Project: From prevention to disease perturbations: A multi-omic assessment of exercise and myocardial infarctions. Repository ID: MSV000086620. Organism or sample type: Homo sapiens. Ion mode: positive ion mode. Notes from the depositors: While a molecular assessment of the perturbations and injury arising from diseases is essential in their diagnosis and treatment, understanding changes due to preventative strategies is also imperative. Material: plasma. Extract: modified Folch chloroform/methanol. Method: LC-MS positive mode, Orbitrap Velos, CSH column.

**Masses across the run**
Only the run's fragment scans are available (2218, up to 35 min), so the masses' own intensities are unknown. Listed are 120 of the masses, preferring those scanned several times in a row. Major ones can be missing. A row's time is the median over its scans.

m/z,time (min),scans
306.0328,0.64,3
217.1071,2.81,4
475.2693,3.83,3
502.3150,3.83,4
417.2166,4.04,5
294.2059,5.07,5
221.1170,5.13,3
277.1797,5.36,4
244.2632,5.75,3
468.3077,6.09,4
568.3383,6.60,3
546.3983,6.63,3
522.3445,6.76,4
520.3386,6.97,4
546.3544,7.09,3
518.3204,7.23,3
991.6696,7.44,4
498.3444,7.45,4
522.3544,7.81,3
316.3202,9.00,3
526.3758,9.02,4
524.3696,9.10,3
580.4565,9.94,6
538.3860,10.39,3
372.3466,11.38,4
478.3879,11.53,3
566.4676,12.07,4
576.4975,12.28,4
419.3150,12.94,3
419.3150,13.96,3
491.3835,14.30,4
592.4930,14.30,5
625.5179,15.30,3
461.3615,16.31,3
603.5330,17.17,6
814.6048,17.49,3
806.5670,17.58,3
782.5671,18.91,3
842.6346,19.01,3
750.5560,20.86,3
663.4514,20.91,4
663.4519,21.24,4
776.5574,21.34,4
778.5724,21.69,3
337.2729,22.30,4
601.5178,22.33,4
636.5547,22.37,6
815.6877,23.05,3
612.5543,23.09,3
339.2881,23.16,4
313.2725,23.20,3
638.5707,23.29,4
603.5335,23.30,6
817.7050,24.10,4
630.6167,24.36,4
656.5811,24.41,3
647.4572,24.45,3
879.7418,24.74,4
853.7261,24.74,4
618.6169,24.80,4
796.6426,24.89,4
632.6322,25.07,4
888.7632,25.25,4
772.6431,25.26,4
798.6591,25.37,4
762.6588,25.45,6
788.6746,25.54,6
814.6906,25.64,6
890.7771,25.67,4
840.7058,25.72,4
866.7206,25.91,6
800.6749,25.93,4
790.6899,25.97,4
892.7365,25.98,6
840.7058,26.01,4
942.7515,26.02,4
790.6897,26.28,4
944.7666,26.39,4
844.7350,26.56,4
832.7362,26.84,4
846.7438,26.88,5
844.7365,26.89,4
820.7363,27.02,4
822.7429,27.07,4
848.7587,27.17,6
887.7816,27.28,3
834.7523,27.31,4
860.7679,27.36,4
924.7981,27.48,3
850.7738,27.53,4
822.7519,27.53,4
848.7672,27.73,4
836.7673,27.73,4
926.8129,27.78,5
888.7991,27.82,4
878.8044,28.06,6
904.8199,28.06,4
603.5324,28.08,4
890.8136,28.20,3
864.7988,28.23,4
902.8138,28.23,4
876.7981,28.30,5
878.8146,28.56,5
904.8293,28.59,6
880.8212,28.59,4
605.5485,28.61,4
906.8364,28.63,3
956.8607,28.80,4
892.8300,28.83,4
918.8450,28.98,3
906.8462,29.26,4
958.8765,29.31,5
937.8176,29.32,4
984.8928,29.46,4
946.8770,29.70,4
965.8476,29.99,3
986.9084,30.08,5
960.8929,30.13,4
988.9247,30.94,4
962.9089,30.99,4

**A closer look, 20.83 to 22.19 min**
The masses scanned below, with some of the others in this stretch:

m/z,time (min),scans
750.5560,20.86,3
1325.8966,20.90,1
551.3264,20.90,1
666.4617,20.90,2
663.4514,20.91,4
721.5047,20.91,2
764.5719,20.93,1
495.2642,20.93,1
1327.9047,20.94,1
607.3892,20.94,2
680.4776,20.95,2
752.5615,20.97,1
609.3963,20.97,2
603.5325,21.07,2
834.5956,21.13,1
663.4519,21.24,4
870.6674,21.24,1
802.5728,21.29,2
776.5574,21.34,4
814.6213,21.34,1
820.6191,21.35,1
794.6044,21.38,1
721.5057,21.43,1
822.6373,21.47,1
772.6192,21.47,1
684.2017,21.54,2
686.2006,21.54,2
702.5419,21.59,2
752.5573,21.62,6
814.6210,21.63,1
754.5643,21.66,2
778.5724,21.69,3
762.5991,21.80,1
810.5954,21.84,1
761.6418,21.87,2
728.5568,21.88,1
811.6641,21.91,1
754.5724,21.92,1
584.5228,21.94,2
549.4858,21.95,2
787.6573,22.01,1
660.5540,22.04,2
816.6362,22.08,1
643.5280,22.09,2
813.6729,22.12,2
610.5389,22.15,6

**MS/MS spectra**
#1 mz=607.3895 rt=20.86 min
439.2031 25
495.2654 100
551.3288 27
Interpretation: Ion C38H56O4P+, likely [M+H]+ of C38H55O4P; structure open. Class: Organic phosphoric acids and derivatives.
Candidates for C38H55O4P [M+H]+, with the chance of each: CC(C)(C)c1ccc(OP(=O)(Oc2ccc(C(C)(C)C)cc2C(C)(C)C)Oc2ccc(C(C)(C)C)cc2C(C)(C)C)cc1 (in silico) 0.16; (2-tert-butylphenyl) bis(2,4-ditert-butylphenyl) phosphate, CC(C)(C)c1ccc(OP(=O)(Oc2ccccc2C(C)(C)C)Oc2ccc(C(C)(C)C)cc2C(C)(C)C)c(C(C)(C)C)c1 0.04; not listed 0.80
Assigned peaks: m/z 439.2031 C26H32O4P+; m/z 495.2654 C30H40O4P+; m/z 551.3288 C34H48O4P+

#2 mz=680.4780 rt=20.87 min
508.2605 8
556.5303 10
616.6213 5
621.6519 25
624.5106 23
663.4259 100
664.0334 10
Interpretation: Tentative composition C42H67NO4P+. This ion alone may not settle the call. Some main peaks are unassigned, so the spectrum may be mixed.

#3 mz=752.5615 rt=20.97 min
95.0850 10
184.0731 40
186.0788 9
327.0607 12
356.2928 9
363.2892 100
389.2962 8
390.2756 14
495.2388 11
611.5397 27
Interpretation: Fragments with one fitting formula: 95.0850 C7H11+.

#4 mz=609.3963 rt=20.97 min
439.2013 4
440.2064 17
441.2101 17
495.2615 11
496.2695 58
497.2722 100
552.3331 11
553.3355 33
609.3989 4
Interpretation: Tentative composition C38H56O4P+. What was isolated is the M+2 isotope of that ion.

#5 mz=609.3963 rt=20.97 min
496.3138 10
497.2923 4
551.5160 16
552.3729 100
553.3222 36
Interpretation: Ion C38H56O4P+, likely [M+H]+ of C38H55O4P; structure open. What was isolated is the M+2 isotope of that ion.

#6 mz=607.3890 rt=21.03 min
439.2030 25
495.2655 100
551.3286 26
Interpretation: Ion C38H56O4P+, likely [M+H]+ of C38H55O4P; structure open. Class: Organic phosphoric acids and derivatives.
Candidates for C38H55O4P [M+H]+, with the chance of each: CC(C)(C)c1ccc(OP(=O)(Oc2ccc(C(C)(C)C)cc2C(C)(C)C)Oc2ccc(C(C)(C)C)cc2C(C)(C)C)cc1 (in silico) 0.16; (2-tert-butylphenyl) bis(2,4-ditert-butylphenyl) phosphate, CC(C)(C)c1ccc(OP(=O)(Oc2ccccc2C(C)(C)C)Oc2ccc(C(C)(C)C)cc2C(C)(C)C)c(C(C)(C)C)c1 0.04; not listed 0.80
Assigned peaks: m/z 439.2030 C26H32O4P+; m/z 495.2655 C30H40O4P+; m/z 551.3286 C34H48O4P+

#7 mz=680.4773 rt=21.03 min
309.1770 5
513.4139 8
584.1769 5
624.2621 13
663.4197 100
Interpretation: Tentative composition C42H67NO4P+. This ion alone may not settle the call. Some main peaks are unassigned, so the spectrum may be mixed.

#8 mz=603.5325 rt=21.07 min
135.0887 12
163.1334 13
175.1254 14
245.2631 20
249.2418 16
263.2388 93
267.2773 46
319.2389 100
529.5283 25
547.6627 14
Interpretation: Tentative composition C39H71O4+.

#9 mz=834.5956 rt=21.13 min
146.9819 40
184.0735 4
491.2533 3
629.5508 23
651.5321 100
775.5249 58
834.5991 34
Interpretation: Tentative composition C46H86NNaO8P+. Class: Glycerophospholipids.
Assigned peaks: m/z 146.9819 C2H5NaO4P+; m/z 629.5508 C41H73O4+; m/z 775.5249 C43H77NaO8P+; m/z 834.5991 precursor

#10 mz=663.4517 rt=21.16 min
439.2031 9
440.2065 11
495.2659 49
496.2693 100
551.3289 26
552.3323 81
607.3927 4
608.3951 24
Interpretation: Likely Tris(2,4-di-tert-butylphenyl)phosphate, CC(C)(C)c1ccc(OP(=O)(Oc2ccc(C(C)(C)C)cc2C(C)(C)C)Oc2ccc(C(C)(C)C)cc2C(C)(C)C)c(C(C)(C)C)c1 (C42H63O4P, [M+H]+).

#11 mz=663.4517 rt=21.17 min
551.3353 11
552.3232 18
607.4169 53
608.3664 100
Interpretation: Composition C42H64O4P+; not identified further. A better scan would help confirm this. Some main peaks are unassigned, so the spectrum may be mixed.

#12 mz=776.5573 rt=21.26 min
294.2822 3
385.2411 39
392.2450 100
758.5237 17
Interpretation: Tentative composition C45H79NO7P+. A better scan would help confirm this.

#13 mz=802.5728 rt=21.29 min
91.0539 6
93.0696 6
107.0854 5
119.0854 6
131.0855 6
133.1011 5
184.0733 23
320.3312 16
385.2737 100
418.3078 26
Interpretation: Composition C47H81NO7P+; not identified further. Class: Glycerophospholipids.
Assigned peaks: m/z 91.0539 C7H7+; m/z 93.0696 C7H9+; m/z 107.0854 C8H11+; m/z 119.0854 C9H11+; m/z 131.0855 C10H11+; m/z 133.1011 C10H13+; m/z 184.0733 C5H15NO4P+; m/z 320.3312 C22H42N+; m/z 385.2737 C25H37O3+; m/z 418.3078 C22H45NO4P+

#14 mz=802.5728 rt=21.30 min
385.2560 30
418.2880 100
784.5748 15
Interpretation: Composition C47H81NO7P+; not identified further. Class: Glycerophospholipids. A better scan would help confirm this.

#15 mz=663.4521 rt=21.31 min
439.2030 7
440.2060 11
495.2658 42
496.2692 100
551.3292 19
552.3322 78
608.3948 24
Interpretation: Likely Tris(2,4-di-tert-butylphenyl)phosphate, CC(C)(C)c1ccc(OP(=O)(Oc2ccc(C(C)(C)C)cc2C(C)(C)C)Oc2ccc(C(C)(C)C)cc2C(C)(C)C)c(C(C)(C)C)c1 (C42H63O4P, [M+H]+).

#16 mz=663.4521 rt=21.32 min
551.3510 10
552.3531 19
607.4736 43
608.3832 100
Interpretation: Composition C42H64O4P+; not identified further. A better scan would help confirm this. Some main peaks are unassigned, so the spectrum may be mixed.

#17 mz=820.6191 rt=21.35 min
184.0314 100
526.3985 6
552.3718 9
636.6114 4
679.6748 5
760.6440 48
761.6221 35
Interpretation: Tentative composition C48H87NO7P+.
Assigned peaks: m/z 761.6221 C47H86O5P+

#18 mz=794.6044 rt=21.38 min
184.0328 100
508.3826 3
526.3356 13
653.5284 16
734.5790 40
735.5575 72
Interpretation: Tentative composition C46H85NO7P+. A better scan would help confirm this.

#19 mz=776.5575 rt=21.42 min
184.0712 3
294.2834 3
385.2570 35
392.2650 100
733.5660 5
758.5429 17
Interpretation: Tentative composition C45H79NO7P+. A better scan would help confirm this.

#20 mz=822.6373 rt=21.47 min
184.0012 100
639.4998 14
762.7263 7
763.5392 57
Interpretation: Probably PC O-40:5, C48H88NO7P, as [M+H]+. A better scan would help confirm this.
Assigned peaks: m/z 184.0012 C3H7NO6P+; m/z 639.4998 C37H70NO5P+•

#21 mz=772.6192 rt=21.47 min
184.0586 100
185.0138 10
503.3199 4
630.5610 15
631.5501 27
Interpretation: Composition C44H87NO7P+; not identified further. A better scan would help confirm this.

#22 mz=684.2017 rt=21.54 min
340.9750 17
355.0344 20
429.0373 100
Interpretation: Reads as siloxane background ion. A better scan would help confirm this.

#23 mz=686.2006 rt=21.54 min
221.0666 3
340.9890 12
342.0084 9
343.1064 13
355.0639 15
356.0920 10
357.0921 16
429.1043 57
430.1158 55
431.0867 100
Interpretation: Reads as siloxane background ion. A better scan would help confirm this.

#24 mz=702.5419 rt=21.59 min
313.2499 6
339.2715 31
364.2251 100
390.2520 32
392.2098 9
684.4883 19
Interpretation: Ion C39H77NO7P+, likely [M+H]+ of C39H76NO7P; structure open. Class: Glycerophospholipids. A better scan would help confirm this.
Assigned peaks: m/z 364.2251 C17H35NO5P+

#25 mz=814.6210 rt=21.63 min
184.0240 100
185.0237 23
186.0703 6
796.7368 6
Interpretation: Tentatively the lipid PC 38:3 (C46H86NO8P, [M+H]+). What was isolated is the M+2 isotope of that ion.

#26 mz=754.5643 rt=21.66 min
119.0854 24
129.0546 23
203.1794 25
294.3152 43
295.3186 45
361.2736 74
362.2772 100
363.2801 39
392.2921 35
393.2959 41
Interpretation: Fragments with one fitting formula: 129.0546 C6H9O3+, 119.0854 C9H11+.

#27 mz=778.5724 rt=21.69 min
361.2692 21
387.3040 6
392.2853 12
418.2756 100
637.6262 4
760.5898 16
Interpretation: Tentative composition C45H81NO7P+.

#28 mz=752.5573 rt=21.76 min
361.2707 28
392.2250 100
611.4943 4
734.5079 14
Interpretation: Tentative composition C43H79NO7P+. Class: Glycerophospholipids.

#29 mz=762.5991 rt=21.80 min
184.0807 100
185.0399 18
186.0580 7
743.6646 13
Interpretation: Composition C42H85NO8P+; not identified further.

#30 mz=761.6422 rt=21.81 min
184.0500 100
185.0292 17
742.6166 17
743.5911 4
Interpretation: Tentatively the lipid SM 38:1;O2 (C43H87N2O6P, [M+H]+). What was isolated is the M+2 isotope of that ion.

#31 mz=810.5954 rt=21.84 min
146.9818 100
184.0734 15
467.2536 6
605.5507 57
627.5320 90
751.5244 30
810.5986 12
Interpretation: Composition C44H86NNaO8P+; not identified further. A better scan would help confirm this.
Assigned peaks: m/z 146.9818 C2H5NaO4P+; m/z 467.2536 C23H41NaO6P+; m/z 605.5507 C39H73O4+; m/z 751.5244 C41H77NaO8P+; m/z 810.5986 precursor

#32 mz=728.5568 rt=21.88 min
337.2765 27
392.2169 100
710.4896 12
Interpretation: Tentative composition C41H79NO7P+. A better scan would help confirm this.

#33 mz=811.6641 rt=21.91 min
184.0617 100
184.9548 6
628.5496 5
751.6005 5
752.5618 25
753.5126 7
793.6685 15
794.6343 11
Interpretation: Tentative composition C47H92N2O6P+. A better scan would help confirm this.

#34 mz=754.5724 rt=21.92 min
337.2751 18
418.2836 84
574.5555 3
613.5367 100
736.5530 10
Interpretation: Tentative composition C43H81NO7P+.

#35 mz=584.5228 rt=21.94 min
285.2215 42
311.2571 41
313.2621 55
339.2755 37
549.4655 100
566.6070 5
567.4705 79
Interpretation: Tentative composition C35H70NO5+. Some main peaks are unassigned, so the spectrum may be mixed.

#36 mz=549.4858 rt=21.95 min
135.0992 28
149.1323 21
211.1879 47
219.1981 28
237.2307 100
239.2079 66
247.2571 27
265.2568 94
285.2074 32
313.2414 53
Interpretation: Tentative composition C35H65O4+. Some main peaks are unassigned, so the spectrum may be mixed.

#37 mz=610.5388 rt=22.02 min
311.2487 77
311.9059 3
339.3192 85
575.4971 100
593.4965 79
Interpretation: Tentative composition C37H72NO5+.

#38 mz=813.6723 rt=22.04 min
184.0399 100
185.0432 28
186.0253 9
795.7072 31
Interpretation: Tentatively the lipid SM 42:3;O2 (C47H91N2O6P, [M+H]+). What was isolated is the M+2 isotope of that ion.

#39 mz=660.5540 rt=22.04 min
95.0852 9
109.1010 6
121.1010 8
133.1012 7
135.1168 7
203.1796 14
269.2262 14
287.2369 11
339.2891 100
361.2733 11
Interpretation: Tentative composition C41H74NO5+.
Assigned peaks: m/z 95.0852 C7H11+; m/z 109.1010 C8H13+; m/z 121.1010 C9H13+; m/z 133.1012 C10H13+; m/z 135.1168 C10H15+; m/z 203.1796 C15H23+; m/z 269.2262 C20H29+; m/z 287.2369 C20H31O+; m/z 339.2891 C21H39O3+; m/z 361.2733 C23H37O3+

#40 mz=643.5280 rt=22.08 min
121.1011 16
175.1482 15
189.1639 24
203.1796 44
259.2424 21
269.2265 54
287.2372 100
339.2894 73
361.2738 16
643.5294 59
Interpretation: Composition C41H71O5+; not identified further. Class: Glycerolipids.
Assigned peaks: m/z 121.1011 C9H13+; m/z 175.1482 C13H19+; m/z 189.1639 C14H21+; m/z 203.1796 C15H23+; m/z 259.2424 C19H31+; m/z 269.2265 C20H29+; m/z 287.2372 C20H31O+; m/z 339.2894 C21H39O3+; m/z 361.2738 C23H37O3+; m/z 643.5294 precursor

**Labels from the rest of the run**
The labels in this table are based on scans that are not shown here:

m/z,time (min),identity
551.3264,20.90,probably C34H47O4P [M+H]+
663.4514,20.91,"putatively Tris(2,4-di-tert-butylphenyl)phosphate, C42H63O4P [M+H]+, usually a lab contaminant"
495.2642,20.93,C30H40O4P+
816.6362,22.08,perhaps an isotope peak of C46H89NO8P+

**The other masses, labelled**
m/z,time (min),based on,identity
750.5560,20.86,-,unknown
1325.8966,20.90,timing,"probably [2M+H]+ of the molecule that gives 663.4514 (putatively Tris(2,4-di-tert-butylphenyl)phosphate), usually a lab contaminant"
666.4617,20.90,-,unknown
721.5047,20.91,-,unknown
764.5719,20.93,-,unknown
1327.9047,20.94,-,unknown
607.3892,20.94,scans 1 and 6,probably C38H55O4P [M+H]+
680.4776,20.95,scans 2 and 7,tentatively C42H67NO4P+ (the spectrum may be mixed)
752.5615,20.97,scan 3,unknown
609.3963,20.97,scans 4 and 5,perhaps an isotope peak of C38H56O4P+
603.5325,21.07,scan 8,tentatively C39H71O4+
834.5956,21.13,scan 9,tentatively C46H86NNaO8P+
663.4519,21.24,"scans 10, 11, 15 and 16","likely Tris(2,4-di-tert-butylphenyl)phosphate, C42H63O4P [M+H]+, usually a lab contaminant"
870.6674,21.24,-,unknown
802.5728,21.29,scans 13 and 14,C47H81NO7P+
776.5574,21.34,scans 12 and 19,tentatively C45H79NO7P+
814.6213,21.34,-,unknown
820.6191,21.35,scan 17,tentatively C48H87NO7P+
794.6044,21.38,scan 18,tentatively C46H85NO7P+
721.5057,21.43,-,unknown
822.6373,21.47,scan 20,"likely PC O-40:5, C48H88NO7P [M+H]+"
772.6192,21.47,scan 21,probably C44H87NO7P+
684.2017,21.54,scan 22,probably a siloxane background ion
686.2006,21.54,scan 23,probably a siloxane background ion
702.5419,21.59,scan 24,probably C39H76NO7P [M+H]+
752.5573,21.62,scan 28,tentatively C43H79NO7P+
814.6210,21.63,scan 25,perhaps an isotope peak of C46H87NO8P+
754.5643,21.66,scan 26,unknown
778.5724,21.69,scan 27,tentatively C45H81NO7P+
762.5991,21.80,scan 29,probably C42H85NO8P+
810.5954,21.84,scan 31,probably C44H86NNaO8P+
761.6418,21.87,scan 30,perhaps an isotope peak of C43H88N2O6P+
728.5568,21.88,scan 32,tentatively C41H79NO7P+
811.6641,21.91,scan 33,tentatively C47H92N2O6P+
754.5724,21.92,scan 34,tentatively C43H81NO7P+
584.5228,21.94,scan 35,tentatively C35H70NO5+ (the spectrum may be mixed)
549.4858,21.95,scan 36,tentatively C35H65O4+ (the spectrum may be mixed)
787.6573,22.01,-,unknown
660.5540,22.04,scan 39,tentatively C41H74NO5+
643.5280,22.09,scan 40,C41H71O5+
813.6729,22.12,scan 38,perhaps an isotope peak of C47H92N2O6P+
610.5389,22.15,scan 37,tentatively C37H72NO5+

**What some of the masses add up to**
- At 20.91 min, 2 masses probably come from one molecule, putatively Tris(2,4-di-tert-butylphenyl)phosphate (C42H63O4P), usually a lab contaminant: 663.4514 [M+H]+ and 1325.8966 [2M+H]+.